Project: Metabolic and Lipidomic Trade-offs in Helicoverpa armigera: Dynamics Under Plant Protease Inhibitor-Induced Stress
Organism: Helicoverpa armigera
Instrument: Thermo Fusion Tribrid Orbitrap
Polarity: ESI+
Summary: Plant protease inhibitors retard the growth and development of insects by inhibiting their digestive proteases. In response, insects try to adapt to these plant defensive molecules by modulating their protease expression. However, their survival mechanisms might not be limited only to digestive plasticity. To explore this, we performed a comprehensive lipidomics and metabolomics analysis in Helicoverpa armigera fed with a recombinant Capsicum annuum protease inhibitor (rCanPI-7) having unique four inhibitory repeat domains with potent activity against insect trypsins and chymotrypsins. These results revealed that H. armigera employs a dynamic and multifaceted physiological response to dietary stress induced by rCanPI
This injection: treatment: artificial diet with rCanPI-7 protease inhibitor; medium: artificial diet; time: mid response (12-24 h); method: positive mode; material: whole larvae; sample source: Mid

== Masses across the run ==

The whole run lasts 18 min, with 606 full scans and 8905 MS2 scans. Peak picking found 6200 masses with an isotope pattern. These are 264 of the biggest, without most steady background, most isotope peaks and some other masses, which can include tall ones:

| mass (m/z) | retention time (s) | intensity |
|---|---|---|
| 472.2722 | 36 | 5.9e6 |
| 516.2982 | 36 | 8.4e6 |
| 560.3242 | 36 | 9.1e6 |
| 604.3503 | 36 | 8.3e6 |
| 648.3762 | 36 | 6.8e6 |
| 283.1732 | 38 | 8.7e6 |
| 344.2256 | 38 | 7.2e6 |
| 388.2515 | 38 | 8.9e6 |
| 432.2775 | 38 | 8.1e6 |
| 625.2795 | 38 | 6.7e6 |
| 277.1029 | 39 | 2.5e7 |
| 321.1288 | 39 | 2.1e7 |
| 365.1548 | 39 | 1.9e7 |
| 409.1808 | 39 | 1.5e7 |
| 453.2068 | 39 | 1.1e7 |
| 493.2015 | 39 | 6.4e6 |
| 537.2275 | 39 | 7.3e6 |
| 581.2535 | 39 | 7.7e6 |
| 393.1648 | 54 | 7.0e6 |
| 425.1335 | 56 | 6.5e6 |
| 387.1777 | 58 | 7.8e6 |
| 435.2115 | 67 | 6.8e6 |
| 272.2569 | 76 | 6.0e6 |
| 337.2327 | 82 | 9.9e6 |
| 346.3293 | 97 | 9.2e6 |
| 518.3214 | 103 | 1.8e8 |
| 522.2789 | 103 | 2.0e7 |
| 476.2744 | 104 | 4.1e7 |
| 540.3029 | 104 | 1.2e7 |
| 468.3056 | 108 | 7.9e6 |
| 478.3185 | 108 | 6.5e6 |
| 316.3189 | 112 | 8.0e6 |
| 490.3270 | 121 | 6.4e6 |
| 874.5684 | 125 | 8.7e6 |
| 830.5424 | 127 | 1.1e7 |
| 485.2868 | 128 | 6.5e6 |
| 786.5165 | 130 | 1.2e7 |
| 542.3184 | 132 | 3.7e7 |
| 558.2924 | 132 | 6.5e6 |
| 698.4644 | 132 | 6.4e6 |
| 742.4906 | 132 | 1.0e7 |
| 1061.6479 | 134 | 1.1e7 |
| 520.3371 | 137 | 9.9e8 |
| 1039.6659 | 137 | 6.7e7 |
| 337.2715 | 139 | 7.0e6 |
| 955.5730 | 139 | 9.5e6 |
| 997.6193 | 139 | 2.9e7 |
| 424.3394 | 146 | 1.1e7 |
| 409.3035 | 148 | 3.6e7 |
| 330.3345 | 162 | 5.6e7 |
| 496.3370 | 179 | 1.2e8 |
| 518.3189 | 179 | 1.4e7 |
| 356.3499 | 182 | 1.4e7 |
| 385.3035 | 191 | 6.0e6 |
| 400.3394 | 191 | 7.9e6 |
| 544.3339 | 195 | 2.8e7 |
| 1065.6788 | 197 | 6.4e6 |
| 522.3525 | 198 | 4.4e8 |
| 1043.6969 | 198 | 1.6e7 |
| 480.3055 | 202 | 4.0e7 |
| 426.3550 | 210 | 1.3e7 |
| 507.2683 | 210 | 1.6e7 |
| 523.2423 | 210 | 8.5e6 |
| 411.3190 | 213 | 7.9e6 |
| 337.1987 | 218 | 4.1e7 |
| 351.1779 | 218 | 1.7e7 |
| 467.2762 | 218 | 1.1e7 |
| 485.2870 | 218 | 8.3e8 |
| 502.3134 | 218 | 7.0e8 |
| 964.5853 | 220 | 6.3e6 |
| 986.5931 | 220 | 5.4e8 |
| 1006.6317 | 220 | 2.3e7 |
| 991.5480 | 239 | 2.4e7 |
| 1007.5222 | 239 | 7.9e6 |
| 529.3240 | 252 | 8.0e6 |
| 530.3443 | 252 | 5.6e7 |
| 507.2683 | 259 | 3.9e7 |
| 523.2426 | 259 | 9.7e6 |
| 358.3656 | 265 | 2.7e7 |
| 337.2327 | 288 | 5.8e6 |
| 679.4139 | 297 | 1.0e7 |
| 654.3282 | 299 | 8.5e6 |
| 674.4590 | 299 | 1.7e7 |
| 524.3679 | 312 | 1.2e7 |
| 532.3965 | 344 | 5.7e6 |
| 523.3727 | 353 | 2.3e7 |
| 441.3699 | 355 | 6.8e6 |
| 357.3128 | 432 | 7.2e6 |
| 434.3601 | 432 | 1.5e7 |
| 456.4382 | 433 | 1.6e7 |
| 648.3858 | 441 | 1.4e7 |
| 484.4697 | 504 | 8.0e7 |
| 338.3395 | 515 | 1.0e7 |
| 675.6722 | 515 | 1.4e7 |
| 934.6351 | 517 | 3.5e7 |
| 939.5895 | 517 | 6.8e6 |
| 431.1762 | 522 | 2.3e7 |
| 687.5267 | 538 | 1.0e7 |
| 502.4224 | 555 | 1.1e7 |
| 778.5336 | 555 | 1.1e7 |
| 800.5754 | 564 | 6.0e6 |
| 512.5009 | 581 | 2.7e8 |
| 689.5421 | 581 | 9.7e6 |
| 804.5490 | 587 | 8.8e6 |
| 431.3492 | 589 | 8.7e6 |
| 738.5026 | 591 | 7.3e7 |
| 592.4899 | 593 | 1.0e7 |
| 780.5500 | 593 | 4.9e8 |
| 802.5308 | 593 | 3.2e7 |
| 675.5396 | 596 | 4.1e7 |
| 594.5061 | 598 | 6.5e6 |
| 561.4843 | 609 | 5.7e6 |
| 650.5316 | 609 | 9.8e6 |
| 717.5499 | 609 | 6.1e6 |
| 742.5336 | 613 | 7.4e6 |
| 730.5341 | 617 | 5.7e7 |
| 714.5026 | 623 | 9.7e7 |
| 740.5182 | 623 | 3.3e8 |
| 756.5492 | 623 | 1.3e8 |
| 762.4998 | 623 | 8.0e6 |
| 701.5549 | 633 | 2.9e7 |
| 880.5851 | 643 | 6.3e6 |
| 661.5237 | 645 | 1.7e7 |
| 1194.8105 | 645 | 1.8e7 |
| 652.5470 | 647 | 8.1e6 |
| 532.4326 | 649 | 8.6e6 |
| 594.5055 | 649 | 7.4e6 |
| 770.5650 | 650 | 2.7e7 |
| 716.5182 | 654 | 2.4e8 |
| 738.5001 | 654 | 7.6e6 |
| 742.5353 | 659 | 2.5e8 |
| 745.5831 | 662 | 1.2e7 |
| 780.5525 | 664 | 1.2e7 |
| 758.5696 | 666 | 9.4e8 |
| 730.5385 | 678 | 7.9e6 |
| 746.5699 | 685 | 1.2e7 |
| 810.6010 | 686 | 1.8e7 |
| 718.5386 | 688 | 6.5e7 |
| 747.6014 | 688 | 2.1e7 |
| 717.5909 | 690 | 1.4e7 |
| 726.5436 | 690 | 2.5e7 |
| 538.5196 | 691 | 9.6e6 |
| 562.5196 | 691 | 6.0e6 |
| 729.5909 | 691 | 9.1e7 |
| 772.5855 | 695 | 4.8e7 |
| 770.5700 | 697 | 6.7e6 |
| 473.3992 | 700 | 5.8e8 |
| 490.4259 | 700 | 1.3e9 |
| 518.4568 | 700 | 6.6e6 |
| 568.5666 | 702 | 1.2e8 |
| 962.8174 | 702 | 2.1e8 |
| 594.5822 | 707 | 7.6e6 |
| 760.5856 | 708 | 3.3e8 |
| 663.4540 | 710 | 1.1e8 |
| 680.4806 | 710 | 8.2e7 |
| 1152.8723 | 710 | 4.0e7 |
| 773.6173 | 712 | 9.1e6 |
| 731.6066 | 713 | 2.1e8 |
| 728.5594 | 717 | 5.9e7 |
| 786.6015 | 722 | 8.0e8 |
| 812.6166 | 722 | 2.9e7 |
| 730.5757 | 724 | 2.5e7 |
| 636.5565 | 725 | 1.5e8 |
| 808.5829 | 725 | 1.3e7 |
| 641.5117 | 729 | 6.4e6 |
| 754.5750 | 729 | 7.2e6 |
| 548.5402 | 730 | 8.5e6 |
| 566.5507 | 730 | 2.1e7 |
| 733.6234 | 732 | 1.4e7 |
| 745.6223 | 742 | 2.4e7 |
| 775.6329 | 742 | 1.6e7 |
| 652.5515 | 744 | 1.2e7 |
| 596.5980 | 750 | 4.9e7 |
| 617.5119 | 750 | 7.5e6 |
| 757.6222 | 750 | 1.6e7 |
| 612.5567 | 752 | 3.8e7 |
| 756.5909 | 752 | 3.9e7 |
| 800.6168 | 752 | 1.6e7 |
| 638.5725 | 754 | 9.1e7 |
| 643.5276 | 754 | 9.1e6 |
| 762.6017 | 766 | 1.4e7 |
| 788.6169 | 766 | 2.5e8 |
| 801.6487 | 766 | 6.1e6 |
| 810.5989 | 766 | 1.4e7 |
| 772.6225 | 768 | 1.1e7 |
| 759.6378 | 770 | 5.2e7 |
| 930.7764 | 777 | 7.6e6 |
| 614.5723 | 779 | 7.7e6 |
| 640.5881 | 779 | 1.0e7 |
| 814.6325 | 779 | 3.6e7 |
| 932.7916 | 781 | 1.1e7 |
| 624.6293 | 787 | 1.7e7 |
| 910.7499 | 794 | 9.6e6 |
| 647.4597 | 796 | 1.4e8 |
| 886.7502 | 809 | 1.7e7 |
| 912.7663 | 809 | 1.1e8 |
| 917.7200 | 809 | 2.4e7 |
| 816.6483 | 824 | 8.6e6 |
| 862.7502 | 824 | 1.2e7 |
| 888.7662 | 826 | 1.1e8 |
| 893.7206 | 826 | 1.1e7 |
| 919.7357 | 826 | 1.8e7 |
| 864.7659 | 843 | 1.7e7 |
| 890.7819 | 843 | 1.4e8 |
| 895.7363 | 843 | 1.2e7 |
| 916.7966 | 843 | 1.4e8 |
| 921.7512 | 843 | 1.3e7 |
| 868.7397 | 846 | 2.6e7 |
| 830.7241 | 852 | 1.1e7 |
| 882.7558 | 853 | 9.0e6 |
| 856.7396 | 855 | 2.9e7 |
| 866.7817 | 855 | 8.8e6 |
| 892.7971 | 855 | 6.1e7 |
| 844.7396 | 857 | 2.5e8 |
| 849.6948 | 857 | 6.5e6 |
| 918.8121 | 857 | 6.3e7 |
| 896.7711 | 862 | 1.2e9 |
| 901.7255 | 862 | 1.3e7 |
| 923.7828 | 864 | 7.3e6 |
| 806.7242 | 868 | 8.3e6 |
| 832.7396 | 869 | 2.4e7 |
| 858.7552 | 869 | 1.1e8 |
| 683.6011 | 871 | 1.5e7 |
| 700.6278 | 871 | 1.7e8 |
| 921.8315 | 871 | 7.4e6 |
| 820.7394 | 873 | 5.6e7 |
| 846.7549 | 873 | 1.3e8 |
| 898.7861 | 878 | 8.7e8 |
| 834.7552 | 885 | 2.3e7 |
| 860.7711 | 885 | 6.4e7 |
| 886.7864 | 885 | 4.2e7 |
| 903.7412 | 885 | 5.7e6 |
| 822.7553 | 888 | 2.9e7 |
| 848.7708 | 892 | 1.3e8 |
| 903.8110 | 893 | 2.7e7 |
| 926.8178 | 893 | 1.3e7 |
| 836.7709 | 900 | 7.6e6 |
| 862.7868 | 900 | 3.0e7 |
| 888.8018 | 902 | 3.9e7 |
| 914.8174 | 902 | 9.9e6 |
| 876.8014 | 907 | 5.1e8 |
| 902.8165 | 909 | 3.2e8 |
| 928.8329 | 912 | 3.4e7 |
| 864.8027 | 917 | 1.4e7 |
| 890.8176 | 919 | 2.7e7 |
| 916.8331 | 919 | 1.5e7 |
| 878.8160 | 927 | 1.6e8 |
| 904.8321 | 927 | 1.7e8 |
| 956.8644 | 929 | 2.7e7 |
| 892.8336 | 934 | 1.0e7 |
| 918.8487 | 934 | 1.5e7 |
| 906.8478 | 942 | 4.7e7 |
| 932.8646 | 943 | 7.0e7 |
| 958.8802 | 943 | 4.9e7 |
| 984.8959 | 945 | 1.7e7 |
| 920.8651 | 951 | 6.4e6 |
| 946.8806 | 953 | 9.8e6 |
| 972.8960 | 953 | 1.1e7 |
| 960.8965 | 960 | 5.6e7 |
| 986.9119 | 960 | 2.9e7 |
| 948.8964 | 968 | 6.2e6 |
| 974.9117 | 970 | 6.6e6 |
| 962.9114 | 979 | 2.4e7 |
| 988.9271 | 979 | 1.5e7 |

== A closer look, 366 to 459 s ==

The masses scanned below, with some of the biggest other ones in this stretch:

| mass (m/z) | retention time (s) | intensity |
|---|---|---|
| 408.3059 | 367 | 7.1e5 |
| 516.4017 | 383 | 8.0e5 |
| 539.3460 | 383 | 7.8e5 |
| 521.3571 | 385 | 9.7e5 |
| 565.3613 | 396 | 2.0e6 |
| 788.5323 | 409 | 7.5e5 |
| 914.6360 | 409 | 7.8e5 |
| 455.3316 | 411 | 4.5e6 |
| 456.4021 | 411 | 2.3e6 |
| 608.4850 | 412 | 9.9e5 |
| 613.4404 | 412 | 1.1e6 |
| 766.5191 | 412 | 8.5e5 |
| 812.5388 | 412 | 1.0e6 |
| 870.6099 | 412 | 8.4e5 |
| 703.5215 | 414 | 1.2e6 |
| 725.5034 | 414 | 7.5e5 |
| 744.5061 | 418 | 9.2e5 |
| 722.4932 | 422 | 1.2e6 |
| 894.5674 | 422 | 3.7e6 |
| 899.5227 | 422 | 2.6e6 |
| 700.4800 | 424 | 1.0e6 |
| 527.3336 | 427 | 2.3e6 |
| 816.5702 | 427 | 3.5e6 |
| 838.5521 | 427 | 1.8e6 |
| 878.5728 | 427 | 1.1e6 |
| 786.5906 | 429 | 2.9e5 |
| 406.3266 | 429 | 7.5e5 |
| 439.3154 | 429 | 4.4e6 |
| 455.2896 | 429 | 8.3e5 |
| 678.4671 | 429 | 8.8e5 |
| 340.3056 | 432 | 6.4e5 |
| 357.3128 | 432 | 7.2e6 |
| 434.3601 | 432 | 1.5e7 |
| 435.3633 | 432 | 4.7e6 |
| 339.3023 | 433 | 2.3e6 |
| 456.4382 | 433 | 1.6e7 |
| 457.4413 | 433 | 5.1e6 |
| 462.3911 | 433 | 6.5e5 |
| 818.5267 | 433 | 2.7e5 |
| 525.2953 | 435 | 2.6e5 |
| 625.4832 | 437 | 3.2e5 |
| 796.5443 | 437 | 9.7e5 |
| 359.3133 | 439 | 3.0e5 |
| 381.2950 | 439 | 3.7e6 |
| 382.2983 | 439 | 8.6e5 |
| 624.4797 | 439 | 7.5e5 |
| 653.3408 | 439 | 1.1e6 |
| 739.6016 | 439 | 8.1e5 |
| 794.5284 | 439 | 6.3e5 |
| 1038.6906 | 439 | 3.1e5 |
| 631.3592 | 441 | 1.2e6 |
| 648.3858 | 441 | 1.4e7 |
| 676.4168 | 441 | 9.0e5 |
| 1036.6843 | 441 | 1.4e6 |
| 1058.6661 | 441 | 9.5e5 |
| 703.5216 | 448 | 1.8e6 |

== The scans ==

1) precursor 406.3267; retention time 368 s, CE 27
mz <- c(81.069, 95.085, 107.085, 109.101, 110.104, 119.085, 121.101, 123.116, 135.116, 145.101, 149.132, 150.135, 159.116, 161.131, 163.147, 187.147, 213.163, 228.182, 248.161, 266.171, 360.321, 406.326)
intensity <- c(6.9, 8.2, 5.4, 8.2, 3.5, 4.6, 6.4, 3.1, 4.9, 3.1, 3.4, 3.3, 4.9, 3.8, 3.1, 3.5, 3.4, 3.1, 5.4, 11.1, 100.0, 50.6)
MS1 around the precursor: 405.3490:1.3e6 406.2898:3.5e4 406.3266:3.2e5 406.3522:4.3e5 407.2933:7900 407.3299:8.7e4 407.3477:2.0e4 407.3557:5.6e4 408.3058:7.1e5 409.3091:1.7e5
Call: C23H45NNaO3+; most likely C23H45NO3 as [M+Na]+. No structure assigned. This ion alone may not settle the call. Estimated probability 0.78. The spectrum may be mixed.
Peak formulas, by exact mass:
406.326 C23H45NNaO3+ precursor
360.321 C22H43NNaO+
266.171 C13H25NNaO3+
248.161 C13H23NNaO2+
159.116 C12H15+
135.116 C10H15+
121.101 C9H13+
119.085 C9H11+
109.101 C8H13+
107.085 C8H11+
95.085 C7H11+
81.069 C6H9+

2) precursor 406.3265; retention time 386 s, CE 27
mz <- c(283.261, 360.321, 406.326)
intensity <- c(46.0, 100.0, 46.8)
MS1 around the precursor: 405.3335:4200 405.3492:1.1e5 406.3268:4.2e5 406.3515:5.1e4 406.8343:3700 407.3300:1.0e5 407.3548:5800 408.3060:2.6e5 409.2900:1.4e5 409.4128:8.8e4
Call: Composition C23H45NNaO3+; not identified further. This scan alone may not settle the call. Estimated probability 0.90.
Peak formulas, by exact mass:
406.326 C23H45NNaO3+ precursor
360.321 C22H43NNaO+
283.261 C18H35O2+
Ranked candidates for C23H45NO3 [M+Na]+:
Serinolamide A, CCCCCCCCCCCCCC=CCCC(=O)N(C)C(CO)COC, p=0.21
not listed, p=0.79

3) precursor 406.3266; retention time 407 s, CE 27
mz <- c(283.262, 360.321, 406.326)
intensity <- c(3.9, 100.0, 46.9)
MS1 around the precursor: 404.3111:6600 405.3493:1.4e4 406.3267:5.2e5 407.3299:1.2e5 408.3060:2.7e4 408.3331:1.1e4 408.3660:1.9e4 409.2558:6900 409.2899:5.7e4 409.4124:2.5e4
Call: Tentative composition C23H45NNaO3+. This scan alone may not settle the call. Estimated probability 0.70.
Peak formulas, by exact mass:
406.326 C23H45NNaO3+ precursor
360.321 C22H43NNaO+
Ranked candidates for C23H45NO3 [M+Na]+:
Serinolamide A, CCCCCCCCCCCCCC=CCCC(=O)N(C)C(CO)COC, p=0.17
not listed, p=0.83

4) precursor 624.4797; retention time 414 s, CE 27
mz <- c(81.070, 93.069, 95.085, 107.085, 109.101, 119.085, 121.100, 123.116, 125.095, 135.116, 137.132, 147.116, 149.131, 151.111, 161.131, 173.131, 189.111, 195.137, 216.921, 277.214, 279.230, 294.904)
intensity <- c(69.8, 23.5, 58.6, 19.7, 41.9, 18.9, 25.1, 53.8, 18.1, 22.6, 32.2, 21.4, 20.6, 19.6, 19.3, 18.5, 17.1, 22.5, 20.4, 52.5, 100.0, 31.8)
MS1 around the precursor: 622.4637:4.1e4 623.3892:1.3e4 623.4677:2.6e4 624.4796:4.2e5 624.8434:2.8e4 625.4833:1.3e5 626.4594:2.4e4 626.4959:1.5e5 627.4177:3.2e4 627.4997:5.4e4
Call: Tentative composition C36H66NO7+. Estimated probability 0.69.
Peak formulas, by exact mass:
279.230 C18H31O2+
277.214 C18H29O2+
195.137 C12H19O2+
189.111 C9H17O4+
173.131 C13H17+
161.131 C12H17+
151.111 C10H15O+
149.131 C11H17+
147.116 C11H15+
137.132 C10H17+
135.116 C10H15+
125.095 C8H13O+
123.116 C9H15+
121.100 C9H13+
119.085 C9H11+
109.101 C8H13+
107.085 C8H11+
95.085 C7H11+
93.069 C7H9+
81.070 C6H9+
Ranked candidates for C36H62O7 [M+NH4]+:
CCCCCC1OC1CC=CCCCCCCCC(=O)OOOC(=O)CCCCCCCC=CCC1OC1CCCCC (in silico), p=0.12
not listed, p=0.88

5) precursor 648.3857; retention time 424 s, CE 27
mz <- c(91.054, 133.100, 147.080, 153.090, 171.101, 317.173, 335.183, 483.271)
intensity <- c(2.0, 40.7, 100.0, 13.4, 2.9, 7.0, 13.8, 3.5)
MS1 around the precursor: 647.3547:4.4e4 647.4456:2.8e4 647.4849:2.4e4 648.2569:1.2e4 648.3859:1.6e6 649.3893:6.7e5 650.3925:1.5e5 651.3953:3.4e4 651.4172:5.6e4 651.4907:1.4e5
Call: Tentative composition C39H54NO7+. Estimated probability 0.55.
Peak formulas, by exact mass:
335.183 C19H27O5+
317.173 C19H25O4+
153.090 C9H13O2+
147.080 C10H11O+
133.100 C10H13+

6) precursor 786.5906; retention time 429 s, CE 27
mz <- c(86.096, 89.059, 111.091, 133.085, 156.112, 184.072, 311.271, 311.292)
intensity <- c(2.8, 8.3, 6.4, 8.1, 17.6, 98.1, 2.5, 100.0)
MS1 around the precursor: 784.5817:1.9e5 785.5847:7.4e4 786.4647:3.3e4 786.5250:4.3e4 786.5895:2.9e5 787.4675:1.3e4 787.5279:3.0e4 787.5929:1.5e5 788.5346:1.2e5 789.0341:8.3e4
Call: Fragments with one fitting formula: 111.091 C6H11N2+, 89.059 C4H9O2+. Formula: undetermined. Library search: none.

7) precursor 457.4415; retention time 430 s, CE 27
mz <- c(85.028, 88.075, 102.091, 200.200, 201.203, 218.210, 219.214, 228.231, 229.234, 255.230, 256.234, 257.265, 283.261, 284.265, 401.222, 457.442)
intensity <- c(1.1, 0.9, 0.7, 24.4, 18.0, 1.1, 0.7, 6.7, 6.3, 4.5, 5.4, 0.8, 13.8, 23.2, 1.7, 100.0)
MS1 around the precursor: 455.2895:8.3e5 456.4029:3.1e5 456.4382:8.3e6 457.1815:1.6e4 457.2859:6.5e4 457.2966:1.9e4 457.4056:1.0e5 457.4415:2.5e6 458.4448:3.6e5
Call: Tentative composition C28H58NO3+. The selected precursor is its M+1 isotope peak.

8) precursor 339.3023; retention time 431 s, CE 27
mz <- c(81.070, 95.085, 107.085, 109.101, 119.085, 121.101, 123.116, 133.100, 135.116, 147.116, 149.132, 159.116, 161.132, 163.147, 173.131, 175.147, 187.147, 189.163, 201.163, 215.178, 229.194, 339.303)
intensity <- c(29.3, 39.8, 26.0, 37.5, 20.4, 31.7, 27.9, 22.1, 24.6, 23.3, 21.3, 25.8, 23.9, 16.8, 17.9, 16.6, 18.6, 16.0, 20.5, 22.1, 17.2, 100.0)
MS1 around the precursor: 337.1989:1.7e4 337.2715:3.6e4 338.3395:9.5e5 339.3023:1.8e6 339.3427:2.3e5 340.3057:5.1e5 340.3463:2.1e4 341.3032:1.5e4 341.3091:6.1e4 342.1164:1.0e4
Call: Tentative composition C25H39+. Estimated probability 0.80.
Peak formulas, by exact mass:
339.303 C25H39+ precursor
229.194 C17H25+
215.178 C16H23+
201.163 C15H21+
189.163 C14H21+
187.147 C14H19+
175.147 C13H19+
173.131 C13H17+
163.147 C12H19+
161.132 C12H17+
159.116 C12H15+
149.132 C11H17+
147.116 C11H15+
135.116 C10H15+
133.100 C10H13+
123.116 C9H15+
121.101 C9H13+
119.085 C9H11+
109.101 C8H13+
107.085 C8H11+
95.085 C7H11+
81.070 C6H9+
Ranked candidates for C25H42O2 [M+H-2H2O]+:
CC(=CCCC(C)C1CCC2(C)CC3(O)C(C)CCC3C(C)=CCC12)CO, p=0.15
CC(=CCCC(C)C1(O)CCC(C)=CCC=C(C)CCC=C(C)CC1)CO, p=0.07
not listed, p=0.78

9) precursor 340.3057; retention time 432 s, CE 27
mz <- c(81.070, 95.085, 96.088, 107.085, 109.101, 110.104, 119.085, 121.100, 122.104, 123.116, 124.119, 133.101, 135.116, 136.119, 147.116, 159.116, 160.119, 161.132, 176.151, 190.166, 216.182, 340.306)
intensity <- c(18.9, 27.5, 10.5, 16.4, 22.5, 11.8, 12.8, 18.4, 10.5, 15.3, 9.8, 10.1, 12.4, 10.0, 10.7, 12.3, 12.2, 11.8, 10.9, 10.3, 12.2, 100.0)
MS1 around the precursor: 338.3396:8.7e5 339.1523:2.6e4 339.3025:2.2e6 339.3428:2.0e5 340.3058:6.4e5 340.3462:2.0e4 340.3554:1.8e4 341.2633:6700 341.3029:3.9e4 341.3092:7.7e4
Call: Tentative composition C25H39+. The selected precursor is its M+1 isotope peak. Estimated probability 0.66.

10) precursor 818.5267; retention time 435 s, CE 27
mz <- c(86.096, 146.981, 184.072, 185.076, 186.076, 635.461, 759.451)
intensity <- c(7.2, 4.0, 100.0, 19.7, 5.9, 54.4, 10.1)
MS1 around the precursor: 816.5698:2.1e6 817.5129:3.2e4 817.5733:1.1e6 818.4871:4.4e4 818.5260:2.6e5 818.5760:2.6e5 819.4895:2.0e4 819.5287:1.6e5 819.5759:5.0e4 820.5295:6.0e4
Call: Tentative composition C44H78NNaO9P+. This scan alone may not settle the call. Estimated probability 0.81. The spectrum may be mixed.
Peak formulas, by exact mass:
759.451 C41H69NaO9P+
146.981 C2H5NaO4P+
86.096 C5H12N+

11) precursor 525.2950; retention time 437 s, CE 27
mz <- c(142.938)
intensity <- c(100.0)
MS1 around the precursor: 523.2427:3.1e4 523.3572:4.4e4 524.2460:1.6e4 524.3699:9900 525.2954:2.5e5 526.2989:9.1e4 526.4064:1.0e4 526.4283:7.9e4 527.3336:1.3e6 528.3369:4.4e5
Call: Composition C26H47NaO7P+; not identified further. This ion alone may not settle the call. Much of the strong signal is not assigned to this ion.

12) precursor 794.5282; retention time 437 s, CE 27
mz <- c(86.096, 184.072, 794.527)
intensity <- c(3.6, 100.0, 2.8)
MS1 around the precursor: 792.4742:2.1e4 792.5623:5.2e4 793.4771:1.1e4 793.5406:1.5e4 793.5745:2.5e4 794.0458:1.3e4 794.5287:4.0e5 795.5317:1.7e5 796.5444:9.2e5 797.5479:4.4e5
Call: Probably PC 36:6;O, C44H76NO9P, as [M+H]+. Estimated probability 0.87.
Peak formulas, by exact mass:
794.527 C44H77NO9P+ precursor
184.072 C5H15NO4P+

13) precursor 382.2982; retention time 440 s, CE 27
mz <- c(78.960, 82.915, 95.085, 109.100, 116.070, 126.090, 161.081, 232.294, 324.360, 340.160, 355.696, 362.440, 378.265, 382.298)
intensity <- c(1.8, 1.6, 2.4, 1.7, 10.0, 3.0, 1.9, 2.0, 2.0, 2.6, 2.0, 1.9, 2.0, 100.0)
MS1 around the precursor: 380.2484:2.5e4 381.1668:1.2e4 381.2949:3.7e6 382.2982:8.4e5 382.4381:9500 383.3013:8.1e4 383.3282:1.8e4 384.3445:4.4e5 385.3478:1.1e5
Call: Fragments with one fitting formula: 116.070 C5H10NO2+. Tentative formulas, best first: C22H40NO4+, score 0.10. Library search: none.

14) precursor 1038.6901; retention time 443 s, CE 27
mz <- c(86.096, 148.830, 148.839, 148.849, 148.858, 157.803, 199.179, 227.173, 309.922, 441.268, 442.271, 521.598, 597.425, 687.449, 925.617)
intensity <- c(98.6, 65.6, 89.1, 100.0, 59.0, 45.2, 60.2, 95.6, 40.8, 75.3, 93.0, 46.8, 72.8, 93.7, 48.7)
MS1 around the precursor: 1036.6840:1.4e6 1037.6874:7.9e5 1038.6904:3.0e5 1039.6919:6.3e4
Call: Tentative composition C53H94N7O13+. The selected precursor is its M+2 isotope peak. Estimated probability 0.63.

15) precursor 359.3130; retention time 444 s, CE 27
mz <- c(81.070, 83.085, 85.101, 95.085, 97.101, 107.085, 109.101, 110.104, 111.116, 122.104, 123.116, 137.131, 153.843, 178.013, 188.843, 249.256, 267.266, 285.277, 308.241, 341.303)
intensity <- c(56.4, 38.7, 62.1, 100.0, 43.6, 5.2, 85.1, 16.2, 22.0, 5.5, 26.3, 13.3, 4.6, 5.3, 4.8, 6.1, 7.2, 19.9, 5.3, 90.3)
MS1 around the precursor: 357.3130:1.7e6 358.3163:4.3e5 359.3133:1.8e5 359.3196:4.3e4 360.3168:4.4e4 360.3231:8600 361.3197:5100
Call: Level 3: C21H42O4 | [M+H]+ | MG 18:0 or isomer. (monoacylglycerol).
Peak formulas, by exact mass:
341.303 C21H41O3+
285.277 C18H37O2+
267.266 C18H35O+
249.256 C18H33+
137.131 C10H17+
123.116 C9H15+
111.116 C8H15+
109.101 C8H13+
107.085 C8H11+
97.101 C7H13+
95.085 C7H11+
85.101 C6H13+
83.085 C6H11+
81.070 C6H9+

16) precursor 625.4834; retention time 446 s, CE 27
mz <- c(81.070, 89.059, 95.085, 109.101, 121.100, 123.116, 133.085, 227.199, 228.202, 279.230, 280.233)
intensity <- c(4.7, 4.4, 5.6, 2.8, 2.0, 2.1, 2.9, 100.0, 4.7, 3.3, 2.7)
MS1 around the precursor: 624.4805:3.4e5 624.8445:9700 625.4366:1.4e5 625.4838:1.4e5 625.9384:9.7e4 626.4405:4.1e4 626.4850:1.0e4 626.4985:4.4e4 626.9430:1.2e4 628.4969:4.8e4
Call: Fragments with one fitting formula: 95.085 C7H11+. Tentative formulas, best first: C40H65O5+, score 0.44. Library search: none. The spectrum may be mixed.

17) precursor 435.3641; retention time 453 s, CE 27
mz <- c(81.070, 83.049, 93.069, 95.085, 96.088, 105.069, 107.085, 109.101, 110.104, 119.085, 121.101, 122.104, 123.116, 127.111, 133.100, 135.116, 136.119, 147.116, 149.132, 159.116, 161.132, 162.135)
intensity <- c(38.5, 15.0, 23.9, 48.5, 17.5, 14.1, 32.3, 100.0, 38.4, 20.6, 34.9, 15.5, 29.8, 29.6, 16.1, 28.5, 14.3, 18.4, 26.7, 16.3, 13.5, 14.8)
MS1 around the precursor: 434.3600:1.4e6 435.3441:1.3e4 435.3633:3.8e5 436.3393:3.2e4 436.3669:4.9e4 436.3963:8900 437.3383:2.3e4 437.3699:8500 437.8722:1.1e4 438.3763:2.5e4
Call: C27H48NO3+; most likely C27H44O3 as [M+NH4]+. No structure assigned. The selected precursor is its M+1 isotope peak. Estimated probability 0.80.

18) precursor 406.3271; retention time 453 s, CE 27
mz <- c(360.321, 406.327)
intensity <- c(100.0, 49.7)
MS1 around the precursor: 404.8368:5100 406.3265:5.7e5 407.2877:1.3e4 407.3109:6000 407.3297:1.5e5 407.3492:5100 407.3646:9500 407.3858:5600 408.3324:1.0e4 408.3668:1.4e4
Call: Composition C23H45NNaO3+; not identified further. This scan alone may not settle the call. Estimated probability 0.90.
Peak formulas, by exact mass:
406.327 C23H45NNaO3+ precursor
360.321 C22H43NNaO+
Ranked candidates for C23H45NO3 [M+Na]+:
Serinolamide A, CCCCCCCCCCCCCC=CCCC(=O)N(C)C(CO)COC, p=0.09
11-(dodecanoylamino)undecanoic acid, CCCCCCCCCCCC(=O)NCCCCCCCCCCC(=O)O, p=0.03
not listed, p=0.88

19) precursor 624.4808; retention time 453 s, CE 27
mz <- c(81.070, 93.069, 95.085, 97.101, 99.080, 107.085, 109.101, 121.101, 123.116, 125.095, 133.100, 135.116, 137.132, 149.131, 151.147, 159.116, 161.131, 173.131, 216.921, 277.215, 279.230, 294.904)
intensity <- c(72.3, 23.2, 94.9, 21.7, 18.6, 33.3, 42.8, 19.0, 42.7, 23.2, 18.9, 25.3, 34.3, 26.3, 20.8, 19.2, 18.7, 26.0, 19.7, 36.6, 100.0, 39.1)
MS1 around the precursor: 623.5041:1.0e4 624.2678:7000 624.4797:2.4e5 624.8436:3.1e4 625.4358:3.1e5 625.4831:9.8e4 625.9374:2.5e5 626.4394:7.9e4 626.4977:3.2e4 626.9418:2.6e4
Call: Tentative composition C36H66NO7+. Estimated probability 0.69.
Peak formulas, by exact mass:
279.230 C18H31O2+
277.215 C18H29O2+
173.131 C13H17+
161.131 C12H17+
159.116 C12H15+
151.147 C11H19+
149.131 C11H17+
137.132 C10H17+
135.116 C10H15+
133.100 C10H13+
125.095 C8H13O+
123.116 C9H15+
121.101 C9H13+
109.101 C8H13+
107.085 C8H11+
99.080 C6H11O+
97.101 C7H13+
95.085 C7H11+
93.069 C7H9+
81.070 C6H9+
Ranked candidates for C36H62O7 [M+NH4]+:
CCCCCC1OC1CC=CCCCCCCCC(=O)OOOC(=O)CCCCCCCC=CCC1OC1CCCCC (in silico), p=0.12
not listed, p=0.88

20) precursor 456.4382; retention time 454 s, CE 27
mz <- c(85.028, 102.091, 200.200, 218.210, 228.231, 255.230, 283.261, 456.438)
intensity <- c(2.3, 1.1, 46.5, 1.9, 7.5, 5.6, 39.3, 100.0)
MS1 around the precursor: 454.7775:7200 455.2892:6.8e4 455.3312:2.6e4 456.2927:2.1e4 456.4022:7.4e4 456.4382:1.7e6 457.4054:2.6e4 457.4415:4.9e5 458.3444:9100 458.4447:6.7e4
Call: Tentative formulas, best first: C28H58NO3+, score 0.63. Top candidate: [M+H]+ of C28H57NO3. Under C28H58NO3+: fragments: 283.261 C18H35O2+, 255.230 C16H31O2+, 228.231 C14H30NO+, 218.210 C12H28NO2+, 200.200 C12H26NO+, 85.028 C4H5O2+. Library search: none.

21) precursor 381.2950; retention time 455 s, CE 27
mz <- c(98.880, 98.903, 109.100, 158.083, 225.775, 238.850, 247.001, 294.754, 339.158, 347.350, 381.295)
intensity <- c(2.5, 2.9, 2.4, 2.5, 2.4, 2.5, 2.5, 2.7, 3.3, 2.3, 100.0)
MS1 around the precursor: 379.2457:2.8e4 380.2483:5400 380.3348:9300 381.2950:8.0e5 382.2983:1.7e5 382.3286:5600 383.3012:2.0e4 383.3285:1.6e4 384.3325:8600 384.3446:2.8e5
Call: Comes out with scan 15, and together they fit one molecule, C21H42O4, as [M+H]+ there and [M+Na]+ here. So this ion is probably C21H42NaO4+.

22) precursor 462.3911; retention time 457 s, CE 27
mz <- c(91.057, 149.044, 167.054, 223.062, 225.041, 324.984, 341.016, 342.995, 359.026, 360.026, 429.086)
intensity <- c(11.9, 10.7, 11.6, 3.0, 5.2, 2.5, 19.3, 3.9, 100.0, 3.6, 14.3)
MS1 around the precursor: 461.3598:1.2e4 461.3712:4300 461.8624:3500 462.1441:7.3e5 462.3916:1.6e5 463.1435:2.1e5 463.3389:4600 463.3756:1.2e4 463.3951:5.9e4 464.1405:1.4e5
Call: Likely siloxane background ion. Estimated probability 0.95. The spectrum may be mixed.

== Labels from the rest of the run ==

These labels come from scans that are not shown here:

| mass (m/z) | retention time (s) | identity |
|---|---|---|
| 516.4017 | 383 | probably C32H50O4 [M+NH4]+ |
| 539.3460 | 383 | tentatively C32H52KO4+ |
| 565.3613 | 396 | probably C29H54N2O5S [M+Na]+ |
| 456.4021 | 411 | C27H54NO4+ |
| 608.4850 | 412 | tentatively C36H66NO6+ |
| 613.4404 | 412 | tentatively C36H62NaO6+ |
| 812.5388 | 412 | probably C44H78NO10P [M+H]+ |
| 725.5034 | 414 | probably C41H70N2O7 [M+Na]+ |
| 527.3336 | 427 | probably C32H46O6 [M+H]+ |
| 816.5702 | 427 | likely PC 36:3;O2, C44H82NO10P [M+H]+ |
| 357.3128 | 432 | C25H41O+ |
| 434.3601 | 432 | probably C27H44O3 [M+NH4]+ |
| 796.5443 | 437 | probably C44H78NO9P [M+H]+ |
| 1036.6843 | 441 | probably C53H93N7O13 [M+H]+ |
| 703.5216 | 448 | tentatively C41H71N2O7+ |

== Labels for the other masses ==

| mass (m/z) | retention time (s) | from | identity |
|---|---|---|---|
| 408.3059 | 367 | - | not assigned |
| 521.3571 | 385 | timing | probably [M+Na]+ of the molecule that gives 516.4017 (C32H50O4) |
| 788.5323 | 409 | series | likely an ethoxylated polymer, one of a series 44.026 Da apart in neutral mass |
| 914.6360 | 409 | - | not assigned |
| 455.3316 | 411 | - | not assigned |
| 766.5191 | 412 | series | likely an ethoxylated polymer, one of a series 44.026 Da apart in neutral mass |
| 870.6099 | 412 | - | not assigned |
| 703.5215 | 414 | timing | probably [M+H]+ of the molecule that gives 725.5034 (C41H70N2O7) |
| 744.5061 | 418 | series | likely an ethoxylated polymer, one of a series 44.026 Da apart in neutral mass |
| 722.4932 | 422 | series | likely an ethoxylated polymer, one of a series 44.026 Da apart in neutral mass |
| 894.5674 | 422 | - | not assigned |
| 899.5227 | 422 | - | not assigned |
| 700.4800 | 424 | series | likely an ethoxylated polymer, one of a series 44.026 Da apart in neutral mass |
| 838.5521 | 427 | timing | probably [M+Na]+ of the molecule that gives 816.5702 (likely PC 36:3;O2) |
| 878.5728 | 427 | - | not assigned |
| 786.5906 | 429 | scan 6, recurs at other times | not assigned (perhaps background, or a peak's tail) |
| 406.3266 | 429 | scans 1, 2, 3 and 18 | probably C23H45NO3 [M+Na]+ (the spectrum may be mixed) |
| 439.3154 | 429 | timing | probably [M+Na]+ of the molecule that gives 434.3601 (C27H44O3) |
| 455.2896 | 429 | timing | probably [M+K]+ of the molecule that gives 434.3601 (C27H44O3) |
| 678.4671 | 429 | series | likely an ethoxylated polymer, one of a series 44.026 Da apart in neutral mass |
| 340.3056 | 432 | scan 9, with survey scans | probably an isotope peak of 339.3023 |
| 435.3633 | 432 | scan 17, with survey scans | probably an isotope peak of 434.3601 |
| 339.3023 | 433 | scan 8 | tentatively C25H39+ |
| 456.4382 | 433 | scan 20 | not assigned |
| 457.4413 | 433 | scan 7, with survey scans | probably an isotope peak of 456.4382 |
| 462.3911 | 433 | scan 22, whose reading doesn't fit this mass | not assigned |
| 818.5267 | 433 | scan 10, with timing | probably [M+Na]+ of the molecule that gives 796.5443 (C44H78NO9P) |
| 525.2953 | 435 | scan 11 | probably C26H47NaO7P+ (the spectrum may be mixed) |
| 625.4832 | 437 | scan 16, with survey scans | probably an isotope peak of 624.4797 |
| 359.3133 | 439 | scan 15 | tentatively MG 18:0 or an isomer, C21H42O4 [M+H]+ |
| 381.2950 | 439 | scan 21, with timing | probably [M+Na]+ of the molecule that gives 359.3133 (tentatively MG 18:0 or an isomer) |
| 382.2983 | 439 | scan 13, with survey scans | probably an isotope peak of 381.2950 |
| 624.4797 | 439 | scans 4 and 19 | tentatively C36H66NO7+ |
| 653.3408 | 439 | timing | probably [M+Na]+ of the molecule that gives 648.3858 (tentatively C39H50O7) |
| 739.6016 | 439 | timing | probably [2M+Na]+ of the molecule that gives 359.3133 (tentatively MG 18:0 or an isomer) |
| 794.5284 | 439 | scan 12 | likely PC 36:6;O, C44H76NO9P [M+H]+ |
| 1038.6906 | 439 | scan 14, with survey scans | probably an isotope peak of 1036.6843 |
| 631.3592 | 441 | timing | probably [M+H]+ of the molecule that gives 648.3858 (tentatively C39H50O7) |
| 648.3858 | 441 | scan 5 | tentatively C39H54NO7+, which with 631.3592 and 653.3408 fits [M+NH4]+ of C39H50O7 |
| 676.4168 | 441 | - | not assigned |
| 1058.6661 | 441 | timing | probably [M+Na]+ of the molecule that gives 1036.6843 (C53H93N7O13) |

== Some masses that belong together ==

- At 383 s, 2 masses probably come from one molecule, C32H50O4: 516.4017 [M+NH4]+ and 521.3571 [M+Na]+.
- At 414 s, 2 masses probably come from one molecule, C41H70N2O7: 725.5034 [M+Na]+ and 703.5215 [M+H]+.
- At 427 s, 2 masses probably come from one molecule, likely PC 36:3;O2 (C44H82NO10P): 816.5702 [M+H]+ and 838.5521 [M+Na]+.
- At 432 s, 3 masses probably come from one molecule, C27H44O3: 434.3601 [M+NH4]+, 439.3154 [M+Na]+ and 455.2896 [M+K]+.
- At 437 s, 2 masses probably come from one molecule, C44H78NO9P: 796.5443 [M+H]+ and 818.5267 [M+Na]+.
- At 439 s, 3 masses probably come from one molecule, tentatively MG 18:0 or an isomer (C21H42O4): 359.3133 [M+H]+, 381.2950 [M+Na]+ and 739.6016 [2M+Na]+.
- At 441 s, 2 masses probably come from one molecule, C53H93N7O13: 1036.6843 [M+H]+ and 1058.6661 [M+Na]+.
- At 441 s, 3 masses probably come from one molecule, C39H50O7: 648.3858 [M+NH4]+, 631.3592 [M+H]+ and 653.3408 [M+Na]+.